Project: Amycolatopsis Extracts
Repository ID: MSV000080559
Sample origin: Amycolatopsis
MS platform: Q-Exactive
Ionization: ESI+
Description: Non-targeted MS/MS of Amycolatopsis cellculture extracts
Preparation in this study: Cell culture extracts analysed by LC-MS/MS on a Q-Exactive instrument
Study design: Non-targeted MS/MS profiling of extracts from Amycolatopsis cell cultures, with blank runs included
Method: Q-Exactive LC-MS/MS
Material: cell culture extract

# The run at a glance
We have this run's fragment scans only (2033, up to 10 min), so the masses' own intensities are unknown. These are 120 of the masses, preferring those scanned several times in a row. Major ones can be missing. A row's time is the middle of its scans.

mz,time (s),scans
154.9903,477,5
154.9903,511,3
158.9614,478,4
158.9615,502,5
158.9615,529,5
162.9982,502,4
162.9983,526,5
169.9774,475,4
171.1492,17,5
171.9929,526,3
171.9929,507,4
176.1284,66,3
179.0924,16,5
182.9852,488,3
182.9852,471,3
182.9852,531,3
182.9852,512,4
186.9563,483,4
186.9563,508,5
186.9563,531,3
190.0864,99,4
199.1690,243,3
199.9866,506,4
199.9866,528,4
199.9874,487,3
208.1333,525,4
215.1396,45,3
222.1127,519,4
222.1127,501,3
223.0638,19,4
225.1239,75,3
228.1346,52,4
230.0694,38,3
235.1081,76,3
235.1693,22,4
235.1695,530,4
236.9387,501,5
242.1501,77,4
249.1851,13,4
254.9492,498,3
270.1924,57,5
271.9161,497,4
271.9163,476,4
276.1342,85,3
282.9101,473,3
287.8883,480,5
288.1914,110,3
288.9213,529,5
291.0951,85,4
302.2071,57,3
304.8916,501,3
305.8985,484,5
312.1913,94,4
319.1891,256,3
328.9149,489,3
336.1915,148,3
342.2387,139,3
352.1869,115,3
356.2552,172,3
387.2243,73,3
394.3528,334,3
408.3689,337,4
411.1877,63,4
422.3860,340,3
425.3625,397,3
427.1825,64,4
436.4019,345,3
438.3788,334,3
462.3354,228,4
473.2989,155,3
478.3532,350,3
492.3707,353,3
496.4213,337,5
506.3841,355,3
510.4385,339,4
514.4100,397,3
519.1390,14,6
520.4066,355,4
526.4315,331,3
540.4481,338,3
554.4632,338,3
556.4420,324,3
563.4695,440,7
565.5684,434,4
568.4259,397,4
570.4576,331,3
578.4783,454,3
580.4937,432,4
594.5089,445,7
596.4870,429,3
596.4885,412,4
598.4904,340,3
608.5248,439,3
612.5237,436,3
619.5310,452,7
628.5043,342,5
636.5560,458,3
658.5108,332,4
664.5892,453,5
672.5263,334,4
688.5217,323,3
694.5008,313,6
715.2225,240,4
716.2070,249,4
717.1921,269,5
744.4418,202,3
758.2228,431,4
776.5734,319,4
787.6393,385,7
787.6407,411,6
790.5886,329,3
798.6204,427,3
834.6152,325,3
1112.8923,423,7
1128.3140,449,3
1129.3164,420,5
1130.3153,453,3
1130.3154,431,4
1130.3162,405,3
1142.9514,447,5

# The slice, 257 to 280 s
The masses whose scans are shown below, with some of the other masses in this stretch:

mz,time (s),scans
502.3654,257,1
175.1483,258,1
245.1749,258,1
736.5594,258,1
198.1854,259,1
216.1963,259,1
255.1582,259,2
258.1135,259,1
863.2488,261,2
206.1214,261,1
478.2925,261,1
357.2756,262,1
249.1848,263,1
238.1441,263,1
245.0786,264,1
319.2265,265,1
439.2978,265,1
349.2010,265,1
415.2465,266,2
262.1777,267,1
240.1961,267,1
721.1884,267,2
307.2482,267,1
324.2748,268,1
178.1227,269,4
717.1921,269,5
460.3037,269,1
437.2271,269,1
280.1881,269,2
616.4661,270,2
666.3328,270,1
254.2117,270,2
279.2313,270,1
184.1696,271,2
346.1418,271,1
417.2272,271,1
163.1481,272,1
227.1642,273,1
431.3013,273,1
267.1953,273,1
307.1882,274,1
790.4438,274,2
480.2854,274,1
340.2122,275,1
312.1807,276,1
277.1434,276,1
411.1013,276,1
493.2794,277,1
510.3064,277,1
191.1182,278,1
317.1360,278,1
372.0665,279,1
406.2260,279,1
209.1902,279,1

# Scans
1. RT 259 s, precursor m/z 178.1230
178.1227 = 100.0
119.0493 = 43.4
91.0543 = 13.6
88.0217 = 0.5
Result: The ion is C11H16NO+. Estimated probability 1.00.
Fragment ions: 91.0543 C7H7+ (loss of C4H9NO); 119.0493 C8H7O+ (loss of C3H9N); 178.1227 C11H16NO+ (precursor)
Candidates for C11H16NO [M]+, with the chance of each: 0.15 trimethyl(phenacyl)azanium, C[N+](C)(C)CC(=O)c1ccccc1; 0.05 (2-formylphenyl)methyl-trimethylazanium, C[N+](C)(C)Cc1ccccc1C=O; 0.80 other

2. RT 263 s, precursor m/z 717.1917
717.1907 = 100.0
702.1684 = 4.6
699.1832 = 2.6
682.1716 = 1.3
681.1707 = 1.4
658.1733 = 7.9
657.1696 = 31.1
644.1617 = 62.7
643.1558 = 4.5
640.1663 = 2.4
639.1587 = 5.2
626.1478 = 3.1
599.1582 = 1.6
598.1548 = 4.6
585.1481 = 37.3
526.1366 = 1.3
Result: Precursor loses C2H4O2 to 657.1696, C5H8O4 to 585.1481. No confident formula. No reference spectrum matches.

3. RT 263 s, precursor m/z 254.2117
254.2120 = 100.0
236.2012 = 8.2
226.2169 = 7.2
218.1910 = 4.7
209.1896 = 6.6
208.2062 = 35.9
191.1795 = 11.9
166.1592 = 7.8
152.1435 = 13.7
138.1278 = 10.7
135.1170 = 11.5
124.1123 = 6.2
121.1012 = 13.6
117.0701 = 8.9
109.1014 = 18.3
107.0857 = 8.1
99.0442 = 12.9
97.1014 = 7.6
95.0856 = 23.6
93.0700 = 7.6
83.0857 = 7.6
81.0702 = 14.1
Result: The ion is C15H28NO2+. Estimated probability 0.99.
Fragment ions: 81.0702 C6H9+; 83.0857 C6H11+; 93.0700 C7H9+; 95.0856 C7H11+; 97.1014 C7H13+; 99.0442 C5H7O2+; 107.0857 C8H11+; 109.1014 C8H13+; 117.0701 C9H9+; 121.1012 C9H13+; 124.1123 C8H14N+; 135.1170 C10H15+; 138.1278 C9H16N+; 152.1435 C10H18N+; 166.1592 C11H20N+ (loss of C4H8O2); 191.1795 C14H23+ (loss of CH5NO2); 208.2062 C14H26N+ (loss of CH2O2); 209.1896 C14H25O+ (loss of CH3NO); 218.1910 C15H24N+ (loss of 2 H2O); 226.2169 C14H28NO+ (loss of CO); 236.2012 C15H26NO+ (loss of H2O); 254.2120 C15H28NO2+ (precursor)

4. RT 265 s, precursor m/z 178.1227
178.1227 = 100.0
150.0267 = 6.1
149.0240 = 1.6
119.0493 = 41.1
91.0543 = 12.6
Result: The ion is C11H16NO+. Estimated probability 1.00.
Fragment ions: 91.0543 C7H7+ (loss of C4H9NO); 119.0493 C8H7O+ (loss of C3H9N); 178.1227 C11H16NO+ (precursor)
Candidates for C11H16NO [M]+, with the chance of each: 0.31 trimethyl(phenacyl)azanium, C[N+](C)(C)CC(=O)c1ccccc1; 0.69 other

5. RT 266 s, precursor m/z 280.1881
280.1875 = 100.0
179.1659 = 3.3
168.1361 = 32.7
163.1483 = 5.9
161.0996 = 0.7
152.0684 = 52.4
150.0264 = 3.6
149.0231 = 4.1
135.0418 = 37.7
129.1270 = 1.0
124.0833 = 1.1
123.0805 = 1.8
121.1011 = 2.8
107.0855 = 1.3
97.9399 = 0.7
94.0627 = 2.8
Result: Ion C14H27NNaO3+, likely [M+Na]+ of C14H27NO3; structure open. Estimated probability 0.80. Class: Carboxylic acids and derivatives.
Fragment ions: 94.0627 C4H9NNa+; 121.1011 C9H13+; 135.0418 C6H8NaO2+; 152.0684 C6H11NNaO2+; 163.1483 C12H19+; 168.1361 C8H19NNaO+; 280.1875 C14H27NNaO3+ (precursor)

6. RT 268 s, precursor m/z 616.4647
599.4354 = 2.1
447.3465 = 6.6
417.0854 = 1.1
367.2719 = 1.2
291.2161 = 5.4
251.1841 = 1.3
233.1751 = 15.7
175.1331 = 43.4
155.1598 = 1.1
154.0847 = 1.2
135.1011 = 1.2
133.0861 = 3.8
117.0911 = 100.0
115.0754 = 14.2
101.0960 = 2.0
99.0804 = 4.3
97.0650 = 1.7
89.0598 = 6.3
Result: PPG (10), CC(O)COC(C)COC(C)COC(C)COC(C)COC(C)COC(C)COC(C)COC(C)COC(C)CO or a close isomer (C30H62O11, [M+NH4]+). Estimated probability 0.94. Class: Organooxygen compounds.
Fragment ions: 89.0598 C4H9O2+; 99.0804 C6H11O+; 115.0754 C6H11O2+; 117.0911 C6H13O2+; 175.1331 C9H19O3+; 233.1751 C12H25O4+; 291.2161 C15H31O5+
Candidates for C30H62O11 [M+NH4]+, with the chance of each: 0.48 PPG (10), CC(O)COC(C)COC(C)COC(C)COC(C)COC(C)COC(C)COC(C)COC(C)COC(C)CO; 0.10 CC(O)COC(C)COC(C)COC(C)COC(C)COCC(C)OCC(C)OCC(C)OCC(C)OCC(C)O; 0.42 other

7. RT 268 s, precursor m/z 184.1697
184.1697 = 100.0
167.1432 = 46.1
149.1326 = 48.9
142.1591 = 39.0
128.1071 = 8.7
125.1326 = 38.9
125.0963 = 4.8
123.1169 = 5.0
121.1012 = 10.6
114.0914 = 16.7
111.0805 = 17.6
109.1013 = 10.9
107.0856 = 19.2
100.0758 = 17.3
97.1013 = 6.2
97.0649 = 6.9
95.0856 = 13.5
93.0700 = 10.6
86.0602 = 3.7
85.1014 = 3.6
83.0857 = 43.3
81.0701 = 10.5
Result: The ion is C11H22NO+. Estimated probability 1.00.
Fragment ions: 81.0701 C6H9+; 83.0857 C6H11+; 85.1014 C6H13+ (loss of C5H9NO); 86.0602 C4H8NO+ (loss of C7H14); 93.0700 C7H9+; 95.0856 C7H11+ (loss of C4H11NO); 97.0649 C6H9O+ (loss of C5H13N); 97.1013 C7H13+ (loss of C4H9NO); 100.0758 C5H10NO+ (loss of C6H12); 107.0856 C8H11+; 109.1013 C8H13+ (loss of C3H9NO); 111.0805 C7H11O+ (loss of C4H11N); 114.0914 C6H12NO+ (loss of C5H10); 121.1012 C9H13+; 123.1169 C9H15+ (loss of C2H7NO); 125.0963 C8H13O+ (loss of C3H9N); 125.1326 C9H17+ (loss of C2H5NO); 128.1071 C7H14NO+ (loss of C4H8); 142.1591 C9H20N+ (loss of C2H2O); 149.1326 C11H17+ (loss of H2O + NH3); 167.1432 C11H19O+ (loss of NH3); 184.1697 C11H22NO+ (precursor)
Candidates for C11H23NO2 [M+H-H2O]+, with the chance of each: 0.05 3-hydroxyundecanamide, CCCCCCCCC(O)CC(N)=O; 0.95 other

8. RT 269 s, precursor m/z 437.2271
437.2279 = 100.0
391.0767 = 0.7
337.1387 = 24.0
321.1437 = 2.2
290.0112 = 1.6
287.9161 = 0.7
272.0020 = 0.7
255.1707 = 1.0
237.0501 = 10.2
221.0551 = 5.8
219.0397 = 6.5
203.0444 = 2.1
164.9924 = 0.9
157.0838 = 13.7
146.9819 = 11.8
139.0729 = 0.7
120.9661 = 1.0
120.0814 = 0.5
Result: Ion C18H39NaO8P+, likely [M+Na]+ of C18H39O8P; structure open. Estimated probability 0.97. Class: Organic phosphoric acids and derivatives.
Fragment ions: 146.9819 C2H5NaO4P+; 157.0838 C6H14NaO3+; 203.0444 C6H13NaO4P+; 219.0397 C6H13NaO5P+; 221.0551 C6H15NaO5P+; 237.0501 C6H15NaO6P+; 321.1437 C12H27NaO6P+; 337.1387 C12H27NaO7P+; 437.2279 C18H39NaO8P+ (precursor)
Candidates for C18H39O8P [M+Na]+, with the chance of each: 0.36 bis(2-butoxyethyl) 2-(4-hydroxybutoxy)ethyl phosphate, CCCCOCCOP(=O)(OCCOCCCC)OCCOCCCCO; 0.25 bis(2-butoxyethyl) 2-(3-hydroxybutoxy)ethyl phosphate, CCCCOCCOP(=O)(OCCOCCCC)OCCOCCC(C)O; 0.04 bis(2-butoxyethyl) 2-(2-hydroxybutoxy)ethyl phosphate, CCCCOCCOP(=O)(OCCOCCCC)OCCOCC(O)CC (in silico); 0.35 other

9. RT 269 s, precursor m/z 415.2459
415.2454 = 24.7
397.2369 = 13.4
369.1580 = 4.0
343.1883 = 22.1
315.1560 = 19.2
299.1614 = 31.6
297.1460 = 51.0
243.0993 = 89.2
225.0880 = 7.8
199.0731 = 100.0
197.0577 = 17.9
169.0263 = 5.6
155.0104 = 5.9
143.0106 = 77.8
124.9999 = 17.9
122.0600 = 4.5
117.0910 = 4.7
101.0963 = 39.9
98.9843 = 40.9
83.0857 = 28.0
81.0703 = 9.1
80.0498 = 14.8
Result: Elutes with scan 8, and together they fit one molecule, C18H39O8P, as [M+Na]+ there and [M+H]+ here. Level 2: C18H39O8P | [M+H]+ | CCCCOCCOP(=O)(OCCOCCCC)OCCOCCC(C)O.
Fragment ions: 81.0703 C6H9+; 83.0857 C6H11+; 98.9843 H4O4P+; 101.0963 C6H13O+ from *CCOCCCC; 117.0910 C6H13O2+; 124.9999 C2H6O4P+; 143.0106 C2H8O5P+; 155.0104 C3H8O5P+; 169.0263 C4H10O5P+; 197.0577 C6H14O5P+; 199.0731 C6H16O5P+; 225.0880 C8H18O5P+; 243.0993 C8H20O6P+; 297.1460 C12H26O6P+; 299.1614 C12H28O6P+; 315.1560 C12H28O7P+ from *OP(=O)(OCCOCCCC)OCCOCCC(C)O; 343.1883 C14H32O7P+ (loss of C4H8O); 397.2369 C18H38O7P+ (loss of H2O); 415.2454 C18H40O8P+ (precursor)

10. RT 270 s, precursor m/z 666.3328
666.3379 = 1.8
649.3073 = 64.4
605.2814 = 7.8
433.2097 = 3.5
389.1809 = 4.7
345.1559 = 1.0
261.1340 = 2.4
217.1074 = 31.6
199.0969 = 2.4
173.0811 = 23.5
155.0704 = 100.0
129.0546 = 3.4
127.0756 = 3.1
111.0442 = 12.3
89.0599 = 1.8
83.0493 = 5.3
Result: Ion C30H52NO15+, likely [M+NH4]+ of C30H48O15; structure open. Estimated probability 0.95. Class: Carboxylic acids and derivatives.
Fragment ions: 83.0493 C5H7O+; 111.0442 C6H7O2+; 155.0704 C8H11O3+; 173.0811 C8H13O4+; 217.1074 C10H17O5+; 389.1809 C18H29O9+; 605.2814 C28H45O14+ (loss of C2H7NO); 649.3073 C30H49O15+ (loss of NH3); 666.3379 C30H52NO15+ (precursor)
Candidates for C30H48O15 [M+NH4]+, with the chance of each: 0.21 O=C1CCCCC(=O)OCCOCCOC(=O)CCCCC(=O)OCCOCCOC(=O)CCCCC(=O)OCCOCCO1 (in silico); 0.79 other

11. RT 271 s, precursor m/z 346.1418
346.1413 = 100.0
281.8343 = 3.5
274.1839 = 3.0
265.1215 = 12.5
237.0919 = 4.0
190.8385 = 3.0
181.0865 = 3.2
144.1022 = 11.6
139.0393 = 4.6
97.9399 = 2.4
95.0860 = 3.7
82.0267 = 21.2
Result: By mass alone: 144.1022 C7H14NO2+, 139.0393 C7H7O3+, 95.0860 C7H11+. Tentative formulas, best first: C20H21NNaO3+ 0.10. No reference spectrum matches.

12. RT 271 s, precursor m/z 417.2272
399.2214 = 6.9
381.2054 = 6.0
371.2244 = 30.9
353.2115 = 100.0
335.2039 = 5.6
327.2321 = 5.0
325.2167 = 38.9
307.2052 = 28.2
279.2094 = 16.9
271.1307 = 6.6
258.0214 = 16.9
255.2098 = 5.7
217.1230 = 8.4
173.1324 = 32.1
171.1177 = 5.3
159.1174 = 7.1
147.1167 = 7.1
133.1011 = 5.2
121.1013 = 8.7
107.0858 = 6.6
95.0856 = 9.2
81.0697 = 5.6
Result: Ion C24H33O6+, likely [M+H]+ of C24H32O6; structure open. Estimated probability 0.89.
Fragment ions: 81.0697 C6H9+; 95.0856 C7H11+; 107.0858 C8H11+; 121.1013 C9H13+; 133.1011 C10H13+; 147.1167 C11H15+; 159.1174 C12H15+; 171.1177 C13H15+; 173.1324 C13H17+; 217.1230 C14H17O2+; 255.2098 C19H27+; 307.2052 C22H27O+; 325.2167 C22H29O2+ (loss of C2H4O4); 327.2321 C22H31O2+ (loss of C2H2O4); 353.2115 C23H29O3+ (loss of CH2O2 + H2O); 381.2054 C24H29O4+ (loss of 2 H2O)
Candidates for C24H32O6 [M+H]+, with the chance of each: 0.37 Okilactomycin, C=C1C(=O)C2(C)C(=O)OC34CC(C)C(C(=O)O)=CC3CCCC(C)CC(C)C1OC24; 0.03 CC1CCCC2C=C(C(=O)O)C(C)CC23OC(=O)C2(C)C(=O)C(=O)C(CC23)C(C)C1; 0.60 other

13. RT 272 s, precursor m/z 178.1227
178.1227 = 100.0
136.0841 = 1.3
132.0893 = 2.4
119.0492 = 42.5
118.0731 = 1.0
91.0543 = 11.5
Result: The ion is C11H16NO+. Estimated probability 1.00.
Fragment ions: 91.0543 C7H7+ (loss of C4H9NO); 119.0492 C8H7O+ (loss of C3H9N); 178.1227 C11H16NO+ (precursor)

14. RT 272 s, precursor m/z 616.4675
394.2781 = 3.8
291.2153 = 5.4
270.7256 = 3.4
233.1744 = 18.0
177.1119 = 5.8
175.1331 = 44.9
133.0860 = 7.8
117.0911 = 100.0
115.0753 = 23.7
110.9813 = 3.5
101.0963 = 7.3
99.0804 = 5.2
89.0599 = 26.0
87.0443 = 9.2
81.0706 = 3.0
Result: PPG (10), CC(O)COC(C)COC(C)COC(C)COC(C)COC(C)COC(C)COC(C)COC(C)COC(C)CO or a close isomer (C30H62O11, [M+NH4]+). Estimated probability 0.92. Class: Organooxygen compounds.
Fragment ions: 87.0443 C4H7O2+; 89.0599 C4H9O2+; 99.0804 C6H11O+; 101.0963 C6H13O+; 115.0753 C6H11O2+; 117.0911 C6H13O2+; 133.0860 C6H13O3+; 175.1331 C9H19O3+; 177.1119 C8H17O4+; 233.1744 C12H25O4+; 291.2153 C15H31O5+
Candidates for C30H62O11 [M+NH4]+, with the chance of each: 0.47 PPG (10), CC(O)COC(C)COC(C)COC(C)COC(C)COC(C)COC(C)COC(C)COC(C)COC(C)CO; 0.10 CC(O)COC(C)COC(C)COC(C)COC(C)COCC(C)OCC(C)OCC(C)OCC(C)OCC(C)O; 0.43 other

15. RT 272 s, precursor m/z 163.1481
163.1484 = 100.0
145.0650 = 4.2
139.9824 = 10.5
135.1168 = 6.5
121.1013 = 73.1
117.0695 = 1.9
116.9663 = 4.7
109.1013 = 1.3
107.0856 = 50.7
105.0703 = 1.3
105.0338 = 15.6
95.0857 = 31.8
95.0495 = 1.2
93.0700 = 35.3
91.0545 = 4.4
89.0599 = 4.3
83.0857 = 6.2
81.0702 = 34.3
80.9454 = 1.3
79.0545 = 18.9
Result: The ion is C12H19+. Estimated probability 1.00.
Fragment ions: 79.0545 C6H7+ (loss of C6H12); 81.0702 C6H9+ (loss of C6H10); 83.0857 C6H11+ (loss of C6H8); 91.0545 C7H7+ (loss of C5H12); 93.0700 C7H9+ (loss of C5H10); 95.0857 C7H11+ (loss of C5H8); 107.0856 C8H11+ (loss of C4H8); 121.1013 C9H13+ (loss of C3H6); 135.1168 C10H15+ (loss of C2H4); 163.1484 C12H19+ (precursor)

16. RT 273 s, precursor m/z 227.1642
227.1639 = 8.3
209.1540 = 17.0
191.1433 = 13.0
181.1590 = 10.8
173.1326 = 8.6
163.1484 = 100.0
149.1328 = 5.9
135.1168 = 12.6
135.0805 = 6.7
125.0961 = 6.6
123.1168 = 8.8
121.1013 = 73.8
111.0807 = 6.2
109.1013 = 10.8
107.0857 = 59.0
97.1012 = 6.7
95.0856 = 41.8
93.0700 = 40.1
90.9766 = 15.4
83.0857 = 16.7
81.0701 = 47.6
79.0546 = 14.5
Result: The ion is C13H23O3+. Estimated probability 1.00.
Fragment ions: 79.0546 C6H7+; 81.0701 C6H9+; 83.0857 C6H11+; 93.0700 C7H9+; 95.0856 C7H11+; 97.1012 C7H13+; 107.0857 C8H11+; 109.1013 C8H13+; 111.0807 C7H11O+; 121.1013 C9H13+; 123.1168 C9H15+; 125.0961 C8H13O+; 135.1168 C10H15+ (loss of C3H8O3); 149.1328 C11H17+ (loss of C2H6O3); 163.1484 C12H19+ (loss of CH2O2 + H2O); 173.1326 C13H17+ (loss of 3 H2O); 181.1590 C12H21O+ (loss of CH2O2); 191.1433 C13H19O+ (loss of 2 H2O); 209.1540 C13H21O2+ (loss of H2O); 227.1639 C13H23O3+ (precursor)

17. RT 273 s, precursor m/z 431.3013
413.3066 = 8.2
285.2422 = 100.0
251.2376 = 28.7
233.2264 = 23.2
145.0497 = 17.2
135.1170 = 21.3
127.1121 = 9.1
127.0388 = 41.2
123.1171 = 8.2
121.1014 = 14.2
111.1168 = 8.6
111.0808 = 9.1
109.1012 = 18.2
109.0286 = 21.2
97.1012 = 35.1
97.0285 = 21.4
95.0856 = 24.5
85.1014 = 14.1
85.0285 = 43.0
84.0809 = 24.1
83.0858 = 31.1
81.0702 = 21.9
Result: Precursor loses C6H10O4 to 285.2422, C6H12O6 to 251.2376. By mass alone: 135.1170 C10H15+, 127.1121 C8H15O+, 123.1171 C9H15+, 121.1014 C9H13+, 111.1168 C8H15+, 111.0808 C7H11O+, 109.1012 C8H13+, 109.0286 C6H5O2+, 97.1012 C7H13+, 95.0856 C7H11+, 85.1014 C6H13+, 85.0285 C4H5O2+, 84.0809 C5H10N+, 83.0858 C6H11+, 81.0702 C6H9+. Commonly read as 84.0809 (lysine or pipecolate immonium), though other structures fit. No confident formula. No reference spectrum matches.

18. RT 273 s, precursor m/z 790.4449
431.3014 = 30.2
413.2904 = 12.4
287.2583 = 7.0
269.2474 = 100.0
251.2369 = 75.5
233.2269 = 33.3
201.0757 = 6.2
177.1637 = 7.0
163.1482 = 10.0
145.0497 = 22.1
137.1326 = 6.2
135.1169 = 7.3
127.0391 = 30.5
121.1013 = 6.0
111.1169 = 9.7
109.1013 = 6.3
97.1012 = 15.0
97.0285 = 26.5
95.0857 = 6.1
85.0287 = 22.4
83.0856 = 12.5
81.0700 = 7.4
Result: By mass alone: 163.1482 C12H19+, 137.1326 C10H17+, 135.1169 C10H15+, 121.1013 C9H13+, 111.1169 C8H15+, 109.1013 C8H13+, 97.1012 C7H13+, 95.0857 C7H11+, 85.0287 C4H5O2+, 83.0856 C6H11+, 81.0700 C6H9+. No confident formula. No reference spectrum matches.

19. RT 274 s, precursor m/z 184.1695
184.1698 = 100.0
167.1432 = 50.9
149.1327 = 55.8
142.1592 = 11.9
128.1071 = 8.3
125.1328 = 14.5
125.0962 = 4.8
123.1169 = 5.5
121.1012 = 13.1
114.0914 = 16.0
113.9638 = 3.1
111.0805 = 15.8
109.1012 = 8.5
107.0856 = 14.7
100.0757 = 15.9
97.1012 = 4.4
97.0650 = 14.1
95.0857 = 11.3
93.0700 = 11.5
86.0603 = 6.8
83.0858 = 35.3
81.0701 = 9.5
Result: The ion is C11H22NO+. Estimated probability 1.00.
Fragment ions: 81.0701 C6H9+; 83.0858 C6H11+; 86.0603 C4H8NO+ (loss of C7H14); 93.0700 C7H9+; 95.0857 C7H11+ (loss of C4H11NO); 97.0650 C6H9O+ (loss of C5H13N); 97.1012 C7H13+ (loss of C4H9NO); 100.0757 C5H10NO+ (loss of C6H12); 107.0856 C8H11+; 109.1012 C8H13+ (loss of C3H9NO); 111.0805 C7H11O+ (loss of C4H11N); 114.0914 C6H12NO+ (loss of C5H10); 121.1012 C9H13+; 123.1169 C9H15+ (loss of C2H7NO); 125.0962 C8H13O+ (loss of C3H9N); 125.1328 C9H17+ (loss of C2H5NO); 128.1071 C7H14NO+ (loss of C4H8); 142.1592 C9H20N+ (loss of C2H2O); 149.1327 C11H17+ (loss of H2O + NH3); 167.1432 C11H19O+ (loss of NH3); 184.1698 C11H22NO+ (precursor)
Candidates for C11H23NO2 [M+H-H2O]+, with the chance of each: 0.05 3-hydroxyundecanamide, CCCCCCCCC(O)CC(N)=O; 0.95 other

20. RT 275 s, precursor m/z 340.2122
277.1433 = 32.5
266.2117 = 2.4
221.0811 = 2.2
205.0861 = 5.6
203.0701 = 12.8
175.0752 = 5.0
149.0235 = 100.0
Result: Ion C18H30NO5+, likely [M+NH4]+ of C18H26O5; structure open. Estimated probability 0.95. Class: Benzene and substituted derivatives.
Fragment ions: 149.0235 C8H5O3+; 175.0752 C11H11O2+; 277.1433 C16H21O4+

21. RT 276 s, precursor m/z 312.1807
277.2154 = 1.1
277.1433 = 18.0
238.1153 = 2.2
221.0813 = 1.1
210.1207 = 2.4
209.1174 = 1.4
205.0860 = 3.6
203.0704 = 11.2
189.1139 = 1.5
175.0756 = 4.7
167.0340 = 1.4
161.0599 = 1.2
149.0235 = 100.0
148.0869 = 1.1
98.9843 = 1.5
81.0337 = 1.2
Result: Ion C16H26NO5+, likely [M+NH4]+ of C16H22O5; structure open. Estimated probability 0.97.
Fragment ions: 149.0235 C8H5O3+; 277.1433 C16H21O4+ (loss of H2O + NH3)

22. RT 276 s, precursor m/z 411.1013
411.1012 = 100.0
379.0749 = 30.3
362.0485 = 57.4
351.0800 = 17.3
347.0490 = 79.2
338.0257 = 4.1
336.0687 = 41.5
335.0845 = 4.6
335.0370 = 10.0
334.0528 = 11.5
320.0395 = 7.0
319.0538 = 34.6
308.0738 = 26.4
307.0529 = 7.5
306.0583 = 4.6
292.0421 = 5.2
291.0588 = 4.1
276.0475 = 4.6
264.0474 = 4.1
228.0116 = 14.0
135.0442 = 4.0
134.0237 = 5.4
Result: Precursor loses CH4O to 379.0749, C2H4O2 to 351.0800, C2H5NO2 to 336.0687. Tentative formulas, best first: C21H19N2O5S+ 0.62. If right, neutral C21H18N2O5S, [M+H]+. If C21H19N2O5S+: peaks explained: 379.0749 C20H15N2O4S+, 362.0485 C20H12NO4S+, 351.0800 C19H15N2O3S+, 347.0490 C19H11N2O3S+, 336.0687 C19H14NO3S+, 335.0845 C19H15N2O2S+, 335.0370 C19H11O4S+, 334.0528 C19H12NO3S+, 320.0395 C18H10NO3S+, 319.0538 C18H11N2O2S+, 308.0738 C18H14NO2S+, 307.0529 C17H11N2O2S+, 306.0583 C18H12NO2S+, 292.0421 C17H10NO2S+, 291.0588 C17H11N2OS+, 276.0475 C17H10NOS+, 264.0474 C16H10NOS+, 135.0442 C8H7O2+, 134.0237 C7H4NO2+. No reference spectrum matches.

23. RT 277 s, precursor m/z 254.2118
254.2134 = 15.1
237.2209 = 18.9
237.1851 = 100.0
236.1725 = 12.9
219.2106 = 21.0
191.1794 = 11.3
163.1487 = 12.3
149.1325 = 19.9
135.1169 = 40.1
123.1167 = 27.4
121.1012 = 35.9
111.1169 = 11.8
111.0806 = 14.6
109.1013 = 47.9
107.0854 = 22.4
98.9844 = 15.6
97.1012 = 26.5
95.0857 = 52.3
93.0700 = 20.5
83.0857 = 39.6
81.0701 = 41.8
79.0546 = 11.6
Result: The ion is C15H28NO2+. Estimated probability 0.97.
Fragment ions: 79.0546 C6H7+; 81.0701 C6H9+; 83.0857 C6H11+; 93.0700 C7H9+; 95.0857 C7H11+; 97.1012 C7H13+; 107.0854 C8H11+; 109.1013 C8H13+; 111.0806 C7H11O+; 111.1169 C8H15+; 121.1012 C9H13+; 123.1167 C9H15+; 135.1169 C10H15+; 149.1325 C11H17+; 163.1487 C12H19+ (loss of C3H9NO2); 191.1794 C14H23+ (loss of CH5NO2); 237.1851 C15H25O2+ (loss of NH3); 254.2134 C15H28NO2+ (precursor)

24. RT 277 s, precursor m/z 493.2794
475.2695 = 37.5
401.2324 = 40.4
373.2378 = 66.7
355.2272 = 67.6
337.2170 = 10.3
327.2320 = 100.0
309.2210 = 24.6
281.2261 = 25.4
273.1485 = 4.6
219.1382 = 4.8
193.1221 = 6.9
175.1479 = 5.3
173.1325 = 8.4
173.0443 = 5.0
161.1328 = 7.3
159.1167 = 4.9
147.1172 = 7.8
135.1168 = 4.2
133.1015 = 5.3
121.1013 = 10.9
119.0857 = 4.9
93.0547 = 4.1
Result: The ion is C27H41O8+. Estimated probability 1.00.
Fragment ions: 93.0547 C3H9O3+; 119.0857 C9H11+; 121.1013 C9H13+; 133.1015 C10H13+; 135.1168 C10H15+; 147.1172 C11H15+; 159.1167 C12H15+; 161.1328 C12H17+; 173.0443 C7H9O5+; 173.1325 C13H17+; 175.1479 C13H19+; 193.1221 C12H17O2+; 219.1382 C14H19O2+; 273.1485 C17H21O3+; 281.2261 C21H29+; 309.2210 C22H29O+; 327.2320 C22H31O2+; 355.2272 C23H31O3+; 373.2378 C23H33O4+; 401.2324 C24H33O5+ (loss of C3H8O3); 475.2695 C27H39O7+ (loss of H2O)

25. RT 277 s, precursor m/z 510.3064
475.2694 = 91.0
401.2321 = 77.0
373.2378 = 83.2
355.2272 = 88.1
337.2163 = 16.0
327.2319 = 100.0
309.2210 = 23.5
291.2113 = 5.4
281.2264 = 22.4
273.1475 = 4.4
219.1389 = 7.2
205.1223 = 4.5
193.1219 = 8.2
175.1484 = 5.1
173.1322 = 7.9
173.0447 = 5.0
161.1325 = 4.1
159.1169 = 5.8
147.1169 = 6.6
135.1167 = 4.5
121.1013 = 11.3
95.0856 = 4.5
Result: Ion C27H44NO8+, likely [M+NH4]+ of C27H40O8; structure open. Estimated probability 0.99.
Fragment ions: 95.0856 C7H11+; 121.1013 C9H13+; 135.1167 C10H15+; 147.1169 C11H15+; 159.1169 C12H15+; 161.1325 C12H17+; 173.0447 C7H9O5+; 173.1322 C13H17+; 175.1484 C13H19+; 193.1219 C12H17O2+; 205.1223 C13H17O2+; 219.1389 C14H19O2+; 273.1475 C17H21O3+; 281.2264 C21H29+; 327.2319 C22H31O2+; 373.2378 C23H33O4+; 401.2321 C24H33O5+; 475.2694 C27H39O7+ (loss of H2O + NH3)

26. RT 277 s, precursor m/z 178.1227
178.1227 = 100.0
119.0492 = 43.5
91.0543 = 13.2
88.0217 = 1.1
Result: The ion is C11H16NO+. Estimated probability 1.00.
Fragment ions: 91.0543 C7H7+ (loss of C4H9NO); 119.0492 C8H7O+ (loss of C3H9N); 178.1227 C11H16NO+ (precursor)
Candidates for C11H16NO [M]+, with the chance of each: 0.15 trimethyl(phenacyl)azanium, C[N+](C)(C)CC(=O)c1ccccc1; 0.05 (2-formylphenyl)methyl-trimethylazanium, C[N+](C)(C)Cc1ccccc1C=O; 0.80 other

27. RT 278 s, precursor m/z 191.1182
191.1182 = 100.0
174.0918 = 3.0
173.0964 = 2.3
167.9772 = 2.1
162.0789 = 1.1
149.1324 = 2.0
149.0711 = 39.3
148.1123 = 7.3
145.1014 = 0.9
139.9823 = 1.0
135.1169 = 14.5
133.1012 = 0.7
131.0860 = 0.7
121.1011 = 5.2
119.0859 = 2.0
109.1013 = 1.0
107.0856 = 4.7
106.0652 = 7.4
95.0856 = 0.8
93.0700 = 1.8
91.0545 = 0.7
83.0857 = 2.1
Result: The ion is C11H15N2O+. Estimated probability 0.99.
Fragment ions: 83.0857 C6H11+; 93.0700 C7H9+ (loss of C4H6N2O); 106.0652 C7H8N+ (loss of C4H7NO); 107.0856 C8H11+ (loss of C3H4N2O); 119.0859 C9H11+ (loss of C2H4N2O); 121.1011 C9H13+ (loss of C2H2N2O); 135.1169 C10H15+ (loss of CN2O); 148.1123 C10H14N+ (loss of HNCO); 149.0711 C8H9N2O+ (loss of C3H6); 174.0918 C11H12NO+ (loss of NH3); 191.1182 C11H15N2O+ (precursor)

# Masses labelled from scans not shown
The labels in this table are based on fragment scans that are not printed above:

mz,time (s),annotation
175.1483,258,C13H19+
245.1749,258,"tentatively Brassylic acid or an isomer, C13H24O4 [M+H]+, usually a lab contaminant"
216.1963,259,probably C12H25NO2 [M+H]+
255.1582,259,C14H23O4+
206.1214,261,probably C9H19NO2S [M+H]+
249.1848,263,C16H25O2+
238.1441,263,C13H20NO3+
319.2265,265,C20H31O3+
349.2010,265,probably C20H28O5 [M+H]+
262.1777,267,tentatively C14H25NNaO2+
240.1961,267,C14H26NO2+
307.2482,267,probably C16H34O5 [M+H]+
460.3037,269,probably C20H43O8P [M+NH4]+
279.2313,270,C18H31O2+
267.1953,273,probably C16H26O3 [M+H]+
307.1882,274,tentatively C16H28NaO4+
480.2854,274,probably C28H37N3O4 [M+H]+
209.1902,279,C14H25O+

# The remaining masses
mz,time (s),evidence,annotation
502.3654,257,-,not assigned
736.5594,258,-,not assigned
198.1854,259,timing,probably [M+H-H2O]+ of the molecule that gives 216.1963 (C12H25NO2)
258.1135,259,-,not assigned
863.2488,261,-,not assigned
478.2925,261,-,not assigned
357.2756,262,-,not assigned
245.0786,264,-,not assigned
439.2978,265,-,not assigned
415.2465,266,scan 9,"putatively CCCCOCCOP(=O)(OCCOCCCC)OCCOCCC(C)O, C18H39O8P [M+H]+, usually a lab contaminant"
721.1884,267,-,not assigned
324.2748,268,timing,probably [M+NH4]+ of the molecule that gives 307.2482 (C16H34O5)
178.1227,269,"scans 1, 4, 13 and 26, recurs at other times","C11H16NO+ (perhaps background, or a peak's tail)"
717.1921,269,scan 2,not assigned
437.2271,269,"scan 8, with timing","probably [M+Na]+ of the molecule that gives 415.2465 (putatively CCCCOCCOP(=O)(OCCOCCCC)OCCOCCC(C)O), usually a lab contaminant"
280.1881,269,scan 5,probably C14H27NO3 [M+Na]+
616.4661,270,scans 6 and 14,"PPG (10) or an isomer, C30H62O11 [M+NH4]+, usually a lab contaminant"
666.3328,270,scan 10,probably C30H48O15 [M+NH4]+
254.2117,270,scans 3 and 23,C15H28NO2+
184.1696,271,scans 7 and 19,C11H22NO+
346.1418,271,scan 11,not assigned
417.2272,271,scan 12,probably C24H32O6 [M+H]+
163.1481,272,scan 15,C12H19+
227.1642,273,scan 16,C13H23O3+
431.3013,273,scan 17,not assigned
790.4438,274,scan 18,not assigned
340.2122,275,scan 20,probably C18H26O5 [M+NH4]+
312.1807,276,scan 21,probably C16H22O5 [M+NH4]+
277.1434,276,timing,probably [M+H-H2O]+ of the molecule that gives 312.1807 (C16H22O5)
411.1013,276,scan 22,not assigned
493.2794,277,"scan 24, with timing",probably [M+H]+ of the molecule that gives 510.3064 (C27H40O8)
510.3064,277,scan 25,probably C27H40O8 [M+NH4]+
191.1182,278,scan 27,C11H15N2O+
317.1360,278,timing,probably [M+Na]+ of the molecule that gives 312.1807 (C16H22O5)
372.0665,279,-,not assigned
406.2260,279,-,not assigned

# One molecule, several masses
- At 259 s, 2 masses probably come from one molecule, C12H25NO2: 216.1963 [M+H]+ and 198.1854 [M+H-H2O]+.
- At 266 s, 2 masses probably come from one molecule, putatively CCCCOCCOP(=O)(OCCOCCCC)OCCOCCC(C)O (C18H39O8P), usually a lab contaminant: 415.2465 [M+H]+ and 437.2271 [M+Na]+.
- At 267 s, 2 masses probably come from one molecule, C16H34O5: 307.2482 [M+H]+ and 324.2748 [M+NH4]+.
- At 276 s, 3 masses probably come from one molecule, C16H22O5: 312.1807 [M+NH4]+, 317.1360 [M+Na]+ and 277.1434 [M+H-H2O]+.
- At 277 s, 2 masses probably come from one molecule, C27H40O8: 510.3064 [M+NH4]+ and 493.2794 [M+H]+.